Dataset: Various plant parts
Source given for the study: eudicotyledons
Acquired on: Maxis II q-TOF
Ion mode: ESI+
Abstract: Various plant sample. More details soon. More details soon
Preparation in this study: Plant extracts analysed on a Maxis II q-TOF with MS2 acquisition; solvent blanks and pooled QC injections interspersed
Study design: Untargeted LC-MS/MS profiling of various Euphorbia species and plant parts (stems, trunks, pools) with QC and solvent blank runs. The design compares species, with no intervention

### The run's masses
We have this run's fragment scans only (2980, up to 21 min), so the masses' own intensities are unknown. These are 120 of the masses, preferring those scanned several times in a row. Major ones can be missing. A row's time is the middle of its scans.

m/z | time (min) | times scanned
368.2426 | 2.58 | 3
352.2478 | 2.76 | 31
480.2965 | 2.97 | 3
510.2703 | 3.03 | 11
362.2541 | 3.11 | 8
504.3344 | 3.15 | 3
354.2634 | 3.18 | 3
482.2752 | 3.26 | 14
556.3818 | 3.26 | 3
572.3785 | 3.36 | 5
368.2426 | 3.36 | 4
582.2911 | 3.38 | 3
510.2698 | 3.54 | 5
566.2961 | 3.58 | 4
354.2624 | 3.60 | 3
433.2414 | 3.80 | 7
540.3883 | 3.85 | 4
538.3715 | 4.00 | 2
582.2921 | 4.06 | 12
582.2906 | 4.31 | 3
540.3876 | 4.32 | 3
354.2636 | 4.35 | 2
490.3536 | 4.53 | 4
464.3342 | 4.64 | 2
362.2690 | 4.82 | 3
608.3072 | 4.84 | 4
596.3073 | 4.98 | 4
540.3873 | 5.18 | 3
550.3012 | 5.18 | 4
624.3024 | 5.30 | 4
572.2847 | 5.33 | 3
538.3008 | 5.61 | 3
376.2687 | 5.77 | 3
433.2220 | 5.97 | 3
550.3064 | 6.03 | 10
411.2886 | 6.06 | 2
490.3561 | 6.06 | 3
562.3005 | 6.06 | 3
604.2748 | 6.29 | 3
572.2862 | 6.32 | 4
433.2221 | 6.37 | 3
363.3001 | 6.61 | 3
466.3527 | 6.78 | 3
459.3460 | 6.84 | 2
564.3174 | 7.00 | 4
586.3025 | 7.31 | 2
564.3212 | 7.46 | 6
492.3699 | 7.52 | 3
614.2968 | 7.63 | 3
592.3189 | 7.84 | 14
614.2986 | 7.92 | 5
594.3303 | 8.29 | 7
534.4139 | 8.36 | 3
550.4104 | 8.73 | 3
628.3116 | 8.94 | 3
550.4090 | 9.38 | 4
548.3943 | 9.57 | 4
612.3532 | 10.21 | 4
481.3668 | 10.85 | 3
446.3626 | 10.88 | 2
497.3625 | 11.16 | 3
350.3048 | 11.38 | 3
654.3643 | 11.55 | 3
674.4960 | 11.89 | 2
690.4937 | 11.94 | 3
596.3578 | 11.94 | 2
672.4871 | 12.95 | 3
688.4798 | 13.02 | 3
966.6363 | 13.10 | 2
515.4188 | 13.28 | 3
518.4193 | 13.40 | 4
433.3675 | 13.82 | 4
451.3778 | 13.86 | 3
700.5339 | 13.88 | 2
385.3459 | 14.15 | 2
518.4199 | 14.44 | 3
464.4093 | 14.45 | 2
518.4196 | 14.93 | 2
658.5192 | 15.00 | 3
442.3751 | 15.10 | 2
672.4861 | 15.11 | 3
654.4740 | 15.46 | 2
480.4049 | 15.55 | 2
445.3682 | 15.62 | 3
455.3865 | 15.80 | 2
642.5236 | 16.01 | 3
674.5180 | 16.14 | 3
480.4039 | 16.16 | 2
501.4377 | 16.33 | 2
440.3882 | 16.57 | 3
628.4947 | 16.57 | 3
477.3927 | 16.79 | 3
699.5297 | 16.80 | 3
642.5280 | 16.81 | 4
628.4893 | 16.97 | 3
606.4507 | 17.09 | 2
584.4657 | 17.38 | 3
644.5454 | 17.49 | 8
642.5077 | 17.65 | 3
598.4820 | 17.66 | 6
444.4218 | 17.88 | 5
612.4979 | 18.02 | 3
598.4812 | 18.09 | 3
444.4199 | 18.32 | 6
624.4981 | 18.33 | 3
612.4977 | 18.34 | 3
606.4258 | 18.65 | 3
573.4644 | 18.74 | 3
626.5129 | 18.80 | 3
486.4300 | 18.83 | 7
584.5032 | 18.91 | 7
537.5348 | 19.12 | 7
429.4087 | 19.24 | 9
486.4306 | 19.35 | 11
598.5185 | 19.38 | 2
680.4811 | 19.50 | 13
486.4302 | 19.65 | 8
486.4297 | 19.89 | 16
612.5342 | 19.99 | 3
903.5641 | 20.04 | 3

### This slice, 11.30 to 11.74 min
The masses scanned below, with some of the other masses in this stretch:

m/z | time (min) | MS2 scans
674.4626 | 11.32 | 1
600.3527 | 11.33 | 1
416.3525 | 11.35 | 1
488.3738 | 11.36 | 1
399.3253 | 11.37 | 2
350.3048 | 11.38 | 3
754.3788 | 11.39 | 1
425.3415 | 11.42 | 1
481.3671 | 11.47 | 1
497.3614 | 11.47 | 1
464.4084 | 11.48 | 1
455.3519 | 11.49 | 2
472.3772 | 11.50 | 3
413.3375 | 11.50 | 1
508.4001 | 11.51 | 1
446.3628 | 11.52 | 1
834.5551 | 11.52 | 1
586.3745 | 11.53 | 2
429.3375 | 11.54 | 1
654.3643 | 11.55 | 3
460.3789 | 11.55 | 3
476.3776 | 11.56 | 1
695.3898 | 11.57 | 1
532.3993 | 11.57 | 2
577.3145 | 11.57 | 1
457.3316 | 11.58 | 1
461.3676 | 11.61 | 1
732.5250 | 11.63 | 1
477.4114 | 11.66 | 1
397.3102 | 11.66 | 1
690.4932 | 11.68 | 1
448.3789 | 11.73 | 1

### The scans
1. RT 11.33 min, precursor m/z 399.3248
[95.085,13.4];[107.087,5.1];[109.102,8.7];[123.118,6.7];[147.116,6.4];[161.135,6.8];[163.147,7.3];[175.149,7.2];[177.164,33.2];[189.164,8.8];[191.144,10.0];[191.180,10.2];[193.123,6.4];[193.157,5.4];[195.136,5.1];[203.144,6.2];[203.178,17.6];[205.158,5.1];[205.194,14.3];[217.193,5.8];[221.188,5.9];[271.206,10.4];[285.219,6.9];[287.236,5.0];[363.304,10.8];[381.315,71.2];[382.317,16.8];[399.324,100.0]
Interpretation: The ion is C27H43O2+. Estimated probability 1.00.
Peak assignments:
- 399.324 precursor
- 381.315 C27H41O+ (H2O lost)
- 363.304 C27H39+ (2 H2O lost)
- 287.236 C20H31O+
- 285.219 C20H29O+
- 271.206 C19H27O+
- 221.188 C15H25O+
- 217.193 C16H25+
- 205.194 C15H25+
- 205.158 C14H21O+
- 203.144 C14H19O+
- 195.136 C12H19O2+
- 193.157 C13H21O+
- 193.123 C12H17O2+
- 191.144 C13H19O+
- 177.164 C13H21+
- 175.149 C13H19+
- 147.116 C11H15+
- 109.102 C8H13+
- 107.087 C8H11+
- 95.085 C7H11+

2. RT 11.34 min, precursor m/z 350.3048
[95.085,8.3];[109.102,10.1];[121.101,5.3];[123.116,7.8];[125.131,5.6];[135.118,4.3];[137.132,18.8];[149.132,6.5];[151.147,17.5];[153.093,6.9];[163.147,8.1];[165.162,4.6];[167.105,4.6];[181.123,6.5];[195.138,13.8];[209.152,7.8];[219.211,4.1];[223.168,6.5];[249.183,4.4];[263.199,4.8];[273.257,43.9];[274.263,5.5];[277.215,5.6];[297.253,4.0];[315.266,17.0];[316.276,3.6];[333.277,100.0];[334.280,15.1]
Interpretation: Ion formula probably C22H40NO2+. Estimated probability 0.89.
Peak assignments:
- 333.277 C22H37O2+ (NH3 lost)
- 315.266 C22H35O+ (H2O + NH3 lost)
- 277.215 C18H29O2+ (C4H11N lost)
- 273.257 C20H33+ (C2H7NO2 lost)
- 263.199 C17H27O2+ (C5H13N lost)
- 249.183 C16H25O2+
- 223.168 C14H23O2+
- 219.211 C16H27+
- 209.152 C13H21O2+
- 195.138 C12H19O2+
- 181.123 C11H17O2+
- 167.105 C10H15O2+
- 165.162 C12H21+
- 151.147 C11H19+
- 137.132 C10H17+
- 125.131 C9H17+
- 109.102 C8H13+
- 95.085 C7H11+

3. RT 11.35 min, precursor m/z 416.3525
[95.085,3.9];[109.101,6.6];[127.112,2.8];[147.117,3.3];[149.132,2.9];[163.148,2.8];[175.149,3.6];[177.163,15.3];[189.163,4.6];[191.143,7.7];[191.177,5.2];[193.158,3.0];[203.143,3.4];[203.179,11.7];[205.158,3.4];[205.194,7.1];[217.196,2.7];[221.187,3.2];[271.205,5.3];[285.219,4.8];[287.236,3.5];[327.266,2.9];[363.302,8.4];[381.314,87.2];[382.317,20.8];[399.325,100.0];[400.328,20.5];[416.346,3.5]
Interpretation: C27H46NO2+; most likely C27H42O2 as [M+NH4]+. No structure assigned. Estimated probability 0.91.
Peak assignments:
- 399.325 C27H43O2+ (NH3 lost)
- 381.314 C27H41O+ (H2O + NH3 lost)
- 363.302 C27H39+ (2 H2O + NH3 lost)
- 285.219 C20H29O+
- 271.205 C19H27O+
- 205.194 C15H25+
- 191.143 C13H19O+
- 177.163 C13H21+
- 109.101 C8H13+

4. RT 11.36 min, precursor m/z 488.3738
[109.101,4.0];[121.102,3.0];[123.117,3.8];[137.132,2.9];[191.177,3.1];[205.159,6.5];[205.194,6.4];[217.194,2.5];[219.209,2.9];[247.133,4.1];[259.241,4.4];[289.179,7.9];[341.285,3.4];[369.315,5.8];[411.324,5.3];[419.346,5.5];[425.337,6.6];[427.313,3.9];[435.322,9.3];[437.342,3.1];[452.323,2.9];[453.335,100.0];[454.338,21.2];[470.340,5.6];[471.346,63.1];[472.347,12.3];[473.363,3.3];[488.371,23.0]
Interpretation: C30H50NO4+; most likely C30H46O4 as [M+NH4]+. No structure assigned. Estimated probability 0.95.
Peak assignments:
- 488.371 precursor
- 471.346 C30H47O4+ (NH3 lost)
- 453.335 C30H45O3+ (H2O + NH3 lost)
- 435.322 C30H43O2+ (2 H2O + NH3 lost)
- 425.337 C29H45O2+ (CH5NO2 lost)
- 411.324 C28H43O2+ (C2H7NO2 lost)
- 369.315 C26H41O+
- 289.179 C18H25O3+
- 259.241 C19H31+
- 247.133 C15H19O3+
- 205.194 C15H25+
- 205.159 C14H21O+
- 109.101 C8H13+

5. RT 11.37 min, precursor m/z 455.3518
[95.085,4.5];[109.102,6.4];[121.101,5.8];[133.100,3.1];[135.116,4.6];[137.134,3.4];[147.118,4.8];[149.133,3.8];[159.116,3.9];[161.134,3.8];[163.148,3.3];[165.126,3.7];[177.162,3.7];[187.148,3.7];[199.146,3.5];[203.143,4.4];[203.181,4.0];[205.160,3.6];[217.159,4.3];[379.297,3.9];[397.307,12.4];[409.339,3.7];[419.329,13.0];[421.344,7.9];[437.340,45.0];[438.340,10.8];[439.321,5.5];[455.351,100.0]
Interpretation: The ion is C30H47O3+. Estimated probability 1.00.
Peak assignments:
- 455.351 precursor
- 439.321 C29H43O3+ (CH4 lost)
- 437.340 C30H45O2+ (H2O lost)
- 419.329 C30H43O+ (2 H2O lost)
- 397.307 C27H41O2+ (C3H6O lost)
- 379.297 C27H39O+ (C3H8O2 lost)
- 217.159 C15H21O+
- 205.160 C14H21O+
- 203.143 C14H19O+
- 199.146 C15H19+
- 187.148 C14H19+
- 177.162 C13H21+
- 165.126 C11H17O+
- 159.116 C12H15+
- 147.118 C11H15+
- 137.134 C10H17+
- 133.100 C10H13+
- 109.102 C8H13+
- 95.085 C7H11+

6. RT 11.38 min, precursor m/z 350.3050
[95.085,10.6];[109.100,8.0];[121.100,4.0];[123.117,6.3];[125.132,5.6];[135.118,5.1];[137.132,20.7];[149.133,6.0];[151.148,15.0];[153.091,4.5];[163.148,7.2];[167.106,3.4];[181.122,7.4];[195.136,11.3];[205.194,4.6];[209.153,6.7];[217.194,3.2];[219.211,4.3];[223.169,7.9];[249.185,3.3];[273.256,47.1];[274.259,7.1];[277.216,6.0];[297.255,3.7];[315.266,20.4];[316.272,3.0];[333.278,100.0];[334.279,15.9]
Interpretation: The ion is C22H40NO2+. Estimated probability 0.99.
Peak assignments:
- 333.278 C22H37O2+ (NH3 lost)
- 315.266 C22H35O+ (H2O + NH3 lost)
- 277.216 C18H29O2+ (C4H11N lost)
- 273.256 C20H33+ (C2H7NO2 lost)
- 223.169 C14H23O2+
- 219.211 C16H27+
- 209.153 C13H21O2+
- 205.194 C15H25+
- 195.136 C12H19O2+
- 181.122 C11H17O2+
- 153.091 C9H13O2+
- 151.148 C11H19+
- 137.132 C10H17+
- 125.132 C9H17+
- 109.100 C8H13+
- 95.085 C7H11+

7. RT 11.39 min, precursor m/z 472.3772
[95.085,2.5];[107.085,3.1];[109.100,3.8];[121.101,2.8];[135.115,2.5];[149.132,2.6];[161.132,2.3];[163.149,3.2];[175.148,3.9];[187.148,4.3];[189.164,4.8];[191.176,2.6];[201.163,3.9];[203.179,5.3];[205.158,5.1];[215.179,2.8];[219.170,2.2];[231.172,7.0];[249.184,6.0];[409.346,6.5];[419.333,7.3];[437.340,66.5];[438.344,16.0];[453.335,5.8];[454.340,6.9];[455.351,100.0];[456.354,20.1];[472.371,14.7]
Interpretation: C30H50NO3+; most likely C30H46O3 as [M+NH4]+. No structure assigned. Estimated probability 0.97.
Peak assignments:
- 455.351 C30H47O3+ (NH3 lost)
- 437.340 C30H45O2+ (H2O + NH3 lost)
- 419.333 C30H43O+ (2 H2O + NH3 lost)
- 409.346 C29H45O+ (CH5NO2 lost)
- 249.184 C16H25O2+
- 231.172 C16H23O+
- 205.158 C14H21O+
- 187.148 C14H19+

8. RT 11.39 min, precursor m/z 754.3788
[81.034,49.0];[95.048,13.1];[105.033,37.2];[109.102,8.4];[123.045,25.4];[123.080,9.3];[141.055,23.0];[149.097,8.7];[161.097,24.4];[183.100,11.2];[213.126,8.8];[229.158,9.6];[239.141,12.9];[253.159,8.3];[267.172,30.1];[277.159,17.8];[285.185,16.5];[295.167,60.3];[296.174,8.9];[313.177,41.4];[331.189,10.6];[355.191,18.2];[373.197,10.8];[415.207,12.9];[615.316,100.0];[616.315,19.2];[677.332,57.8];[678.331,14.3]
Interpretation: Low-mass fragments fit 109.102 C8H13+. Tentative formulas, best first: C41H56NO12+ 0.14.

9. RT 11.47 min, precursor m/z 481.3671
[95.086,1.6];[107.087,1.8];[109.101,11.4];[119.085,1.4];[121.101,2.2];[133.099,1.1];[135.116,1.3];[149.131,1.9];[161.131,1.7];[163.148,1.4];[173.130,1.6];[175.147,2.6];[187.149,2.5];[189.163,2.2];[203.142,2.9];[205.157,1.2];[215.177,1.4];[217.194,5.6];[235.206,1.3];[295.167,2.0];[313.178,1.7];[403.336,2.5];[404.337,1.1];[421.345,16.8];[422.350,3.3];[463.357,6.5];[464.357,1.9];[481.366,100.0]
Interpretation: The ion is C32H49O3+. Estimated probability 0.99.
Peak assignments:
- 481.366 precursor
- 463.357 C32H47O2+ (H2O lost)
- 421.345 C30H45O+ (C2H4O2 lost)
- 403.336 C30H43+ (C2H6O3 lost)
- 313.178 C20H25O3+
- 295.167 C20H23O2+
- 235.206 C16H27O+
- 217.194 C16H25+
- 215.177 C16H23+
- 205.157 C14H21O+
- 203.142 C14H19O+
- 187.149 C14H19+
- 175.147 C13H19+
- 173.130 C13H17+
- 133.099 C10H13+
- 119.085 C9H11+
- 109.101 C8H13+
- 107.087 C8H11+
- 95.086 C7H11+

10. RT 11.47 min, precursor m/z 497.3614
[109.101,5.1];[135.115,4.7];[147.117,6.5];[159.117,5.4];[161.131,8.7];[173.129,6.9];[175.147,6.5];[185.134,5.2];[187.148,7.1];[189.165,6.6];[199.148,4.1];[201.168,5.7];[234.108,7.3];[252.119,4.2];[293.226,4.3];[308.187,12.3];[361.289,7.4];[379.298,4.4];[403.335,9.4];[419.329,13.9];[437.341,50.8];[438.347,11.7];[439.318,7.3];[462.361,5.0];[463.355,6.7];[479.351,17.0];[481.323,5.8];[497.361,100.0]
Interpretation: The ion is C32H49O4+. Estimated probability 1.00.
Peak assignments:
- 497.361 precursor
- 479.351 C32H47O3+ (H2O lost)
- 439.318 C29H43O3+ (C3H6O lost)
- 437.341 C30H45O2+ (C2H4O2 lost)
- 419.329 C30H43O+ (C2H6O3 lost)
- 403.335 C30H43+ (C2H6O4 lost)
- 379.298 C27H39O+
- 361.289 C27H37+
- 293.226 C22H29+
- 199.148 C15H19+
- 187.148 C14H19+
- 175.147 C13H19+
- 159.117 C12H15+
- 147.117 C11H15+
- 109.101 C8H13+

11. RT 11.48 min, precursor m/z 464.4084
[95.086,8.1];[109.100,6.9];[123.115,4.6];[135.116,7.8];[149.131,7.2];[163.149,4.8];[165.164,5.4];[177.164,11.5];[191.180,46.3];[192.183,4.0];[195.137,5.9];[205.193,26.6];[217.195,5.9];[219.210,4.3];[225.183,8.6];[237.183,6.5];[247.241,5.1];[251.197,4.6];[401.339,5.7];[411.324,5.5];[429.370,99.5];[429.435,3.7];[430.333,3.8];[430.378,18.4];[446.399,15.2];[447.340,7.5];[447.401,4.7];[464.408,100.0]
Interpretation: The ion is C29H54NO3+. Estimated probability 0.96.
Peak assignments:
- 464.408 precursor
- 446.399 C29H52NO2+ (H2O lost)
- 429.370 C29H49O2+ (H2O + NH3 lost)
- 401.339 C27H45O2+
- 247.241 C18H31+
- 237.183 C15H25O2+
- 225.183 C14H25O2+
- 219.210 C16H27+
- 217.195 C16H25+
- 205.193 C15H25+
- 195.137 C12H19O2+
- 177.164 C13H21+
- 165.164 C12H21+
- 109.100 C8H13+
- 95.086 C7H11+

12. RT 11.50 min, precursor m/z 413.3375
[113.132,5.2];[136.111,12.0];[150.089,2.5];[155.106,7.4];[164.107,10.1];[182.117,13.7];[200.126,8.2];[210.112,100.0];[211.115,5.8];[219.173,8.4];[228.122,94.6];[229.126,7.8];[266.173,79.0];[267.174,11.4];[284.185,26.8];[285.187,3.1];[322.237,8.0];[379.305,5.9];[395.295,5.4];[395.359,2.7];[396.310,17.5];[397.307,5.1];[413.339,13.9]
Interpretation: C23H45N2O4+; most likely C23H41NO4 as [M+NH4]+. No structure assigned. Estimated probability 0.80.
Peak assignments:
- 413.339 precursor
- 397.307 C22H41N2O4+ (CH4 lost)
- 396.310 C23H42NO4+ (NH3 lost)
- 284.185 C15H26NO4+
- 228.122 C11H18NO4+
- 219.173 C15H23O+
- 210.112 C11H16NO3+
- 200.126 C10H18NO3+
- 182.117 C10H16NO2+
- 164.107 C10H14NO+
- 155.106 C9H15O2+
- 136.111 C9H14N+
- 113.132 C8H17+

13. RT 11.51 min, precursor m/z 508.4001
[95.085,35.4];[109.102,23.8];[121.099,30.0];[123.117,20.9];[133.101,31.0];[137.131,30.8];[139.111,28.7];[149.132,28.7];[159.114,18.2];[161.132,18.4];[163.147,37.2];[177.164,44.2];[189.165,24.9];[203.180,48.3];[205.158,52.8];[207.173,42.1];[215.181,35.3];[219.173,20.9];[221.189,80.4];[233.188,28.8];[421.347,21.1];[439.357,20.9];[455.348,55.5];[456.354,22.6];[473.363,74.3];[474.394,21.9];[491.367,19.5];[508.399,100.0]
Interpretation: Ion formula probably C30H54NO5+. Estimated probability 0.78.
Peak assignments:
- 508.399 precursor
- 491.367 C30H51O5+ (NH3 lost)
- 473.363 C30H49O4+ (H2O + NH3 lost)
- 455.348 C30H47O3+ (2 H2O + NH3 lost)
- 233.188 C16H25O+
- 221.189 C15H25O+
- 219.173 C15H23O+
- 215.181 C16H23+
- 207.173 C14H23O+
- 205.158 C14H21O+
- 177.164 C13H21+
- 139.111 C9H15O+
- 137.131 C10H17+
- 133.101 C10H13+
- 109.102 C8H13+
- 95.085 C7H11+

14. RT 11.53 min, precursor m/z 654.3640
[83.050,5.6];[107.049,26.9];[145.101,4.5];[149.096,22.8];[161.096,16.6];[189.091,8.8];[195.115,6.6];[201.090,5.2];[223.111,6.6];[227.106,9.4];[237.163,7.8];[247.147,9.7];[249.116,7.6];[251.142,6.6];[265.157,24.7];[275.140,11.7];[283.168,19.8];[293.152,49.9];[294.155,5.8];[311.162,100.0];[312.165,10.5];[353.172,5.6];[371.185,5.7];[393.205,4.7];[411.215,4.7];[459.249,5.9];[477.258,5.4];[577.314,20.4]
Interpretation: C37H52NO9+; most likely C37H48O9 as [M+NH4]+. No structure assigned. Estimated probability 1.00. Class: Prenol lipids.
Peak assignments:
- 577.314 C35H45O7+ (C2H7NO2 lost)
- 477.258 C30H37O5+
- 459.249 C30H35O4+
- 411.215 C25H31O5+
- 393.205 C25H29O4+
- 371.185 C22H27O5+
- 353.172 C22H25O4+
- 311.162 C20H23O3+
- 293.152 C20H21O2+
- 283.168 C19H23O2+
- 275.140 C20H19O+
- 265.157 C19H21O+
- 251.142 C18H19O+
- 247.147 C19H19+
- 237.163 C18H21+
- 227.106 C15H15O2+
- 223.111 C16H15O+
- 201.090 C13H13O2+
- 195.115 C15H15+
- 189.091 C12H13O2+
- 161.096 C11H13O+
- 149.096 C10H13O+
- 145.101 C11H13+
- 107.049 C7H7O+
- 83.050 C5H7O+

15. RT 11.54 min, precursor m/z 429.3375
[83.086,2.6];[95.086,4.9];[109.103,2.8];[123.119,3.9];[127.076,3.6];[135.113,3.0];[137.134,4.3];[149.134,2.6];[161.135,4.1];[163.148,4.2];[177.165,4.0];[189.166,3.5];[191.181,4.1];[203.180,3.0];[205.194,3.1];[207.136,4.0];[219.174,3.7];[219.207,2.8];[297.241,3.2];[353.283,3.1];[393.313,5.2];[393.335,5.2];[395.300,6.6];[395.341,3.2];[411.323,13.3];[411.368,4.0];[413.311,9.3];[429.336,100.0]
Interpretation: Ion formula probably C28H45O3+. Estimated probability 0.82.
Peak assignments:
- 429.336 precursor
- 411.323 C28H43O2+ (H2O lost)
- 393.313 C28H41O+ (2 H2O lost)
- 353.283 C25H37O+ (C3H8O2 lost)
- 297.241 C18H33O3+
- 219.174 C15H23O+
- 207.136 C13H19O2+
- 205.194 C15H25+
- 177.165 C13H21+
- 127.076 C7H11O2+
- 109.103 C8H13+
- 95.086 C7H11+
- 83.086 C6H11+

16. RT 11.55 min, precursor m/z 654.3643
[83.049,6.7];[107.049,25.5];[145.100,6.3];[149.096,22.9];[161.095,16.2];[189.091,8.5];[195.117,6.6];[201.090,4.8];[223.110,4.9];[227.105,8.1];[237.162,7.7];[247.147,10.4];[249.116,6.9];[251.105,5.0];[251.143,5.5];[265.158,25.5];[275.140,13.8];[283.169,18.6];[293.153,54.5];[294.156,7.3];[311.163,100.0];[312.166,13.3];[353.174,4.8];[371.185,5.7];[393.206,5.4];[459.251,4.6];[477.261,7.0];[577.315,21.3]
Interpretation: C37H52NO9+; most likely C37H48O9 as [M+NH4]+. No structure assigned. Estimated probability 1.00. Class: Prenol lipids.
Peak assignments:
- 577.315 C35H45O7+ (C2H7NO2 lost)
- 477.261 C30H37O5+
- 459.251 C30H35O4+
- 393.206 C25H29O4+
- 371.185 C22H27O5+
- 353.174 C22H25O4+
- 311.163 C20H23O3+
- 293.153 C20H21O2+
- 283.169 C19H23O2+
- 275.140 C20H19O+
- 265.158 C19H21O+
- 251.143 C18H19O+
- 251.105 C17H15O2+
- 247.147 C19H19+
- 237.162 C18H21+
- 227.105 C15H15O2+
- 223.110 C16H15O+
- 201.090 C13H13O2+
- 195.117 C15H15+
- 189.091 C12H13O2+
- 161.095 C11H13O+
- 149.096 C10H13O+
- 145.100 C11H13+
- 107.049 C7H7O+
- 83.049 C5H7O+

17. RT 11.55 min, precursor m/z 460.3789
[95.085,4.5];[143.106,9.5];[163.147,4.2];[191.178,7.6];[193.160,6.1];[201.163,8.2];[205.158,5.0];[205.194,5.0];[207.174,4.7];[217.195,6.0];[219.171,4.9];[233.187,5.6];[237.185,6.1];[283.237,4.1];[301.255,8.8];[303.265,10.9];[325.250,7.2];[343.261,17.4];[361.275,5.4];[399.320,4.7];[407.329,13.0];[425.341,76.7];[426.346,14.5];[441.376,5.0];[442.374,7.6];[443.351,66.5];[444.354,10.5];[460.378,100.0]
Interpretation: Formula only (level 4): ion C29H50NO3+; adduct uncertain.
Peak assignments:
- 460.378 precursor
- 443.351 C29H47O3+ (NH3 lost)
- 425.341 C29H45O2+ (H2O + NH3 lost)
- 407.329 C29H43O+ (2 H2O + NH3 lost)
- 399.320 C27H43O2+ (C2H7NO lost)
- 361.275 C23H37O3+ (C6H13N lost)
- 343.261 C23H35O2+
- 303.265 C21H35O+
- 301.255 C21H33O+
- 237.185 C15H25O2+
- 233.187 C16H25O+
- 219.171 C15H23O+
- 217.195 C16H25+
- 207.174 C14H23O+
- 205.194 C15H25+
- 205.158 C14H21O+
- 201.163 C15H21+
- 193.160 C13H21O+
- 143.106 C8H15O2+
- 95.085 C7H11+

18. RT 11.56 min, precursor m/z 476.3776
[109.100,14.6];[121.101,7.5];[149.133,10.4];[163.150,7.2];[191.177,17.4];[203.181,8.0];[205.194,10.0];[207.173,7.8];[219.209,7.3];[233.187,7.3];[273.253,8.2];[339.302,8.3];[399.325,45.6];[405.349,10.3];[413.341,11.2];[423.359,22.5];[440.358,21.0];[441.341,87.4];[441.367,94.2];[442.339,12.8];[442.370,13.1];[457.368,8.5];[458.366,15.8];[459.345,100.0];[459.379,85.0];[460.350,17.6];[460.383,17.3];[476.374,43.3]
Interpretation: The ion is C29H50NO4+. A better scan would help confirm this.

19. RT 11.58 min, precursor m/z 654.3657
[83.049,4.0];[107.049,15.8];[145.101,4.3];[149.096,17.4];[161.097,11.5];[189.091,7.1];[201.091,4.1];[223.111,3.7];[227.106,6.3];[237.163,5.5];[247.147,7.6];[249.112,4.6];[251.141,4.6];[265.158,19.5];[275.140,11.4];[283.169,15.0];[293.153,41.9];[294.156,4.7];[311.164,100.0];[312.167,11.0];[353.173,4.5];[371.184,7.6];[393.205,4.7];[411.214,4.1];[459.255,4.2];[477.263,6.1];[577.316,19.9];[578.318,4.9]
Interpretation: C37H52NO9+; most likely C37H48O9 as [M+NH4]+. No structure assigned. Estimated probability 1.00. Class: Prenol lipids.
Peak assignments:
- 577.316 C35H45O7+ (C2H7NO2 lost)
- 477.263 C30H37O5+
- 411.214 C25H31O5+
- 393.205 C25H29O4+
- 371.184 C22H27O5+
- 353.173 C22H25O4+
- 311.164 C20H23O3+
- 293.153 C20H21O2+
- 283.169 C19H23O2+
- 275.140 C20H19O+
- 265.158 C19H21O+
- 251.141 C18H19O+
- 249.112 C14H17O4+
- 247.147 C19H19+
- 237.163 C18H21+
- 227.106 C15H15O2+
- 201.091 C13H13O2+
- 189.091 C12H13O2+
- 161.097 C11H13O+
- 149.096 C10H13O+
- 145.101 C11H13+
- 107.049 C7H7O+

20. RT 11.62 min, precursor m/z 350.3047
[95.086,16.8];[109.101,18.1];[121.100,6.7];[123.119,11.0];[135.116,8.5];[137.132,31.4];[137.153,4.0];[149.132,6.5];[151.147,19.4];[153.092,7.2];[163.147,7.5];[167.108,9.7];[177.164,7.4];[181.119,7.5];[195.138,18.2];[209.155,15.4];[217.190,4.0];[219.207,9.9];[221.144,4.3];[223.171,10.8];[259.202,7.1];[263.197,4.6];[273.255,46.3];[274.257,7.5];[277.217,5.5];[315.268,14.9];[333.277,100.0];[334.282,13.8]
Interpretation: The ion is C22H40NO2+. Estimated probability 0.99.
Peak assignments:
- 333.277 C22H37O2+ (NH3 lost)
- 315.268 C22H35O+ (H2O + NH3 lost)
- 277.217 C18H29O2+ (C4H11N lost)
- 273.255 C20H33+ (C2H7NO2 lost)
- 263.197 C17H27O2+ (C5H13N lost)
- 223.171 C14H23O2+
- 209.155 C13H21O2+
- 195.138 C12H19O2+
- 177.164 C13H21+
- 167.108 C10H15O2+
- 153.092 C9H13O2+
- 151.147 C11H19+
- 137.132 C10H17+
- 109.101 C8H13+
- 95.086 C7H11+

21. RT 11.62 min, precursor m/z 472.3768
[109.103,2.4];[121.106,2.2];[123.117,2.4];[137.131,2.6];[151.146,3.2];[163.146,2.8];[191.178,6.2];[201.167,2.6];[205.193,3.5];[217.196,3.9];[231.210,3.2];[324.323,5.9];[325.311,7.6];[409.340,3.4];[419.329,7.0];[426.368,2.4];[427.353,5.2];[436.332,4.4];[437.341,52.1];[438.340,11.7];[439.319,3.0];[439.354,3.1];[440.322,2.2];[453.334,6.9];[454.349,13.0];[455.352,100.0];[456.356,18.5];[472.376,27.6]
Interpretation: C30H50NO3+; most likely C30H46O3 as [M+NH4]+. No structure assigned. Estimated probability 0.94.
Peak assignments:
- 472.376 precursor
- 455.352 C30H47O3+ (NH3 lost)
- 438.340 C29H44NO2+
- 437.341 C30H45O2+ (H2O + NH3 lost)
- 427.353 C29H47O2+ (CH3NO lost)
- 419.329 C30H43O+ (2 H2O + NH3 lost)
- 325.311 C21H41O2+
- 324.323 C21H42NO+

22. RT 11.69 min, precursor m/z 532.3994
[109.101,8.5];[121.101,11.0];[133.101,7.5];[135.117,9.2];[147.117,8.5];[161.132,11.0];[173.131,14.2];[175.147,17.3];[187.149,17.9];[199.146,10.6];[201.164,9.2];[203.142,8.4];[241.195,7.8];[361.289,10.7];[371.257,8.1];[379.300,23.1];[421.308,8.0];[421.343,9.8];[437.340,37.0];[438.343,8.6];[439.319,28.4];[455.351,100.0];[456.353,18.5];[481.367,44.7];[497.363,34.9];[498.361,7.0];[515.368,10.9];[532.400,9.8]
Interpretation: C32H54NO5+; most likely C32H50O5 as [M+NH4]+. No structure assigned. Estimated probability 0.89.
Peak assignments:
- 532.400 precursor
- 515.368 C32H51O5+ (NH3 lost)
- 498.361 C31H48NO4+
- 497.363 C32H49O4+ (H2O + NH3 lost)
- 455.351 C30H47O3+ (C2H7NO2 lost)
- 439.319 C29H43O3+
- 437.340 C30H45O2+
- 421.343 C30H45O+
- 421.308 C29H41O2+
- 371.257 C24H35O3+
- 241.195 C18H25+
- 203.142 C14H19O+
- 201.164 C15H21+
- 199.146 C15H19+
- 187.149 C14H19+
- 175.147 C13H19+
- 173.131 C13H17+
- 147.117 C11H15+
- 133.101 C10H13+
- 109.101 C8H13+

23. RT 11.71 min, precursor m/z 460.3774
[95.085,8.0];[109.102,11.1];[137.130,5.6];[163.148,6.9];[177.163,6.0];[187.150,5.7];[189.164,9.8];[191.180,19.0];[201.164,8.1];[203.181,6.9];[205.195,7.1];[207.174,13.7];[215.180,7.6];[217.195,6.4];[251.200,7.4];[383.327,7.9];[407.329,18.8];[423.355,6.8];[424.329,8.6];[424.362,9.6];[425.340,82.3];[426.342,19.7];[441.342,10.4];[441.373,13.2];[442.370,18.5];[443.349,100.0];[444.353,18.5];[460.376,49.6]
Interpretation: The ion is C29H50NO3+. Estimated probability 1.00.
Peak assignments:
- 460.376 precursor
- 443.349 C29H47O3+ (NH3 lost)
- 442.370 C29H48NO2+ (H2O lost)
- 425.340 C29H45O2+ (H2O + NH3 lost)
- 424.362 C29H46NO+ (2 H2O lost)
- 407.329 C29H43O+ (2 H2O + NH3 lost)
- 383.327 C27H43O+ (C2H7NO2 lost)
- 251.200 C16H27O2+
- 217.195 C16H25+
- 215.180 C16H23+
- 207.174 C14H23O+
- 205.195 C15H25+
- 201.164 C15H21+
- 187.150 C14H19+
- 177.163 C13H21+
- 109.102 C8H13+
- 95.085 C7H11+

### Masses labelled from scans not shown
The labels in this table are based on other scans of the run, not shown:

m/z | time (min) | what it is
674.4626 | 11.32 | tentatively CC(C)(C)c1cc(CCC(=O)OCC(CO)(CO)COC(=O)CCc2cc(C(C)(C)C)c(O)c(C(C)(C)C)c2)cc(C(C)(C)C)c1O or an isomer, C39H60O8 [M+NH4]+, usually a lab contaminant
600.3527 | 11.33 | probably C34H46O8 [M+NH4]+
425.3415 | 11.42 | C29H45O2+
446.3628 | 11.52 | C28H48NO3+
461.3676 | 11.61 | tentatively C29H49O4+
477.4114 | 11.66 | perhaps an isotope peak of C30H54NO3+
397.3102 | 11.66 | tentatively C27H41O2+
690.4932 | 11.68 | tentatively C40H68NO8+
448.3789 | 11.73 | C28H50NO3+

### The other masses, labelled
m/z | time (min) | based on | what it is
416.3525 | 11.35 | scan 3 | probably C27H42O2 [M+NH4]+
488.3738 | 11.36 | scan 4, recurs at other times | probably C30H46O4 [M+NH4]+ (perhaps background, or a peak's tail)
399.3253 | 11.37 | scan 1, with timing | probably [M+H]+ of the molecule that gives 416.3525 (C27H42O2)
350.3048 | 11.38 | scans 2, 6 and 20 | tentatively C22H40NO2+
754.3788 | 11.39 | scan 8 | unassigned
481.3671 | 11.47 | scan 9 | C32H49O3+
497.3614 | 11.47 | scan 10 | C32H49O4+
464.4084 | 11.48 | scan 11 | C29H54NO3+
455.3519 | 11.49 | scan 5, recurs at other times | C30H47O3+ (perhaps background, or a peak's tail)
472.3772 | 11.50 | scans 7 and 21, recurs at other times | probably C30H46O3 [M+NH4]+ (perhaps background, or a peak's tail)
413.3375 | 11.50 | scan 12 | probably C23H41NO4 [M+NH4]+
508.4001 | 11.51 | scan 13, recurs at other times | tentatively C30H54NO5+ (perhaps background, or a peak's tail)
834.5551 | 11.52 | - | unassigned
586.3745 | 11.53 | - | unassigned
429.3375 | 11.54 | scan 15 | tentatively C28H45O3+
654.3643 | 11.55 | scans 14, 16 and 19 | probably C37H48O9 [M+NH4]+
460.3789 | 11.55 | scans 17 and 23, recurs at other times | C29H50NO3+ (perhaps background, or a peak's tail)
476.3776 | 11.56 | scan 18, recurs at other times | probably C29H50NO4+ (perhaps background, or a peak's tail)
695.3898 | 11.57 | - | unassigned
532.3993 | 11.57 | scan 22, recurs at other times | probably C32H50O5 [M+NH4]+ (perhaps background, or a peak's tail)
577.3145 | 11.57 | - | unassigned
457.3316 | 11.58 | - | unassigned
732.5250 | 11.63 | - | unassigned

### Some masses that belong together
- At 11.35 min, 2 masses probably come from one molecule, C27H42O2: 416.3525 [M+NH4]+ and 399.3253 [M+H]+.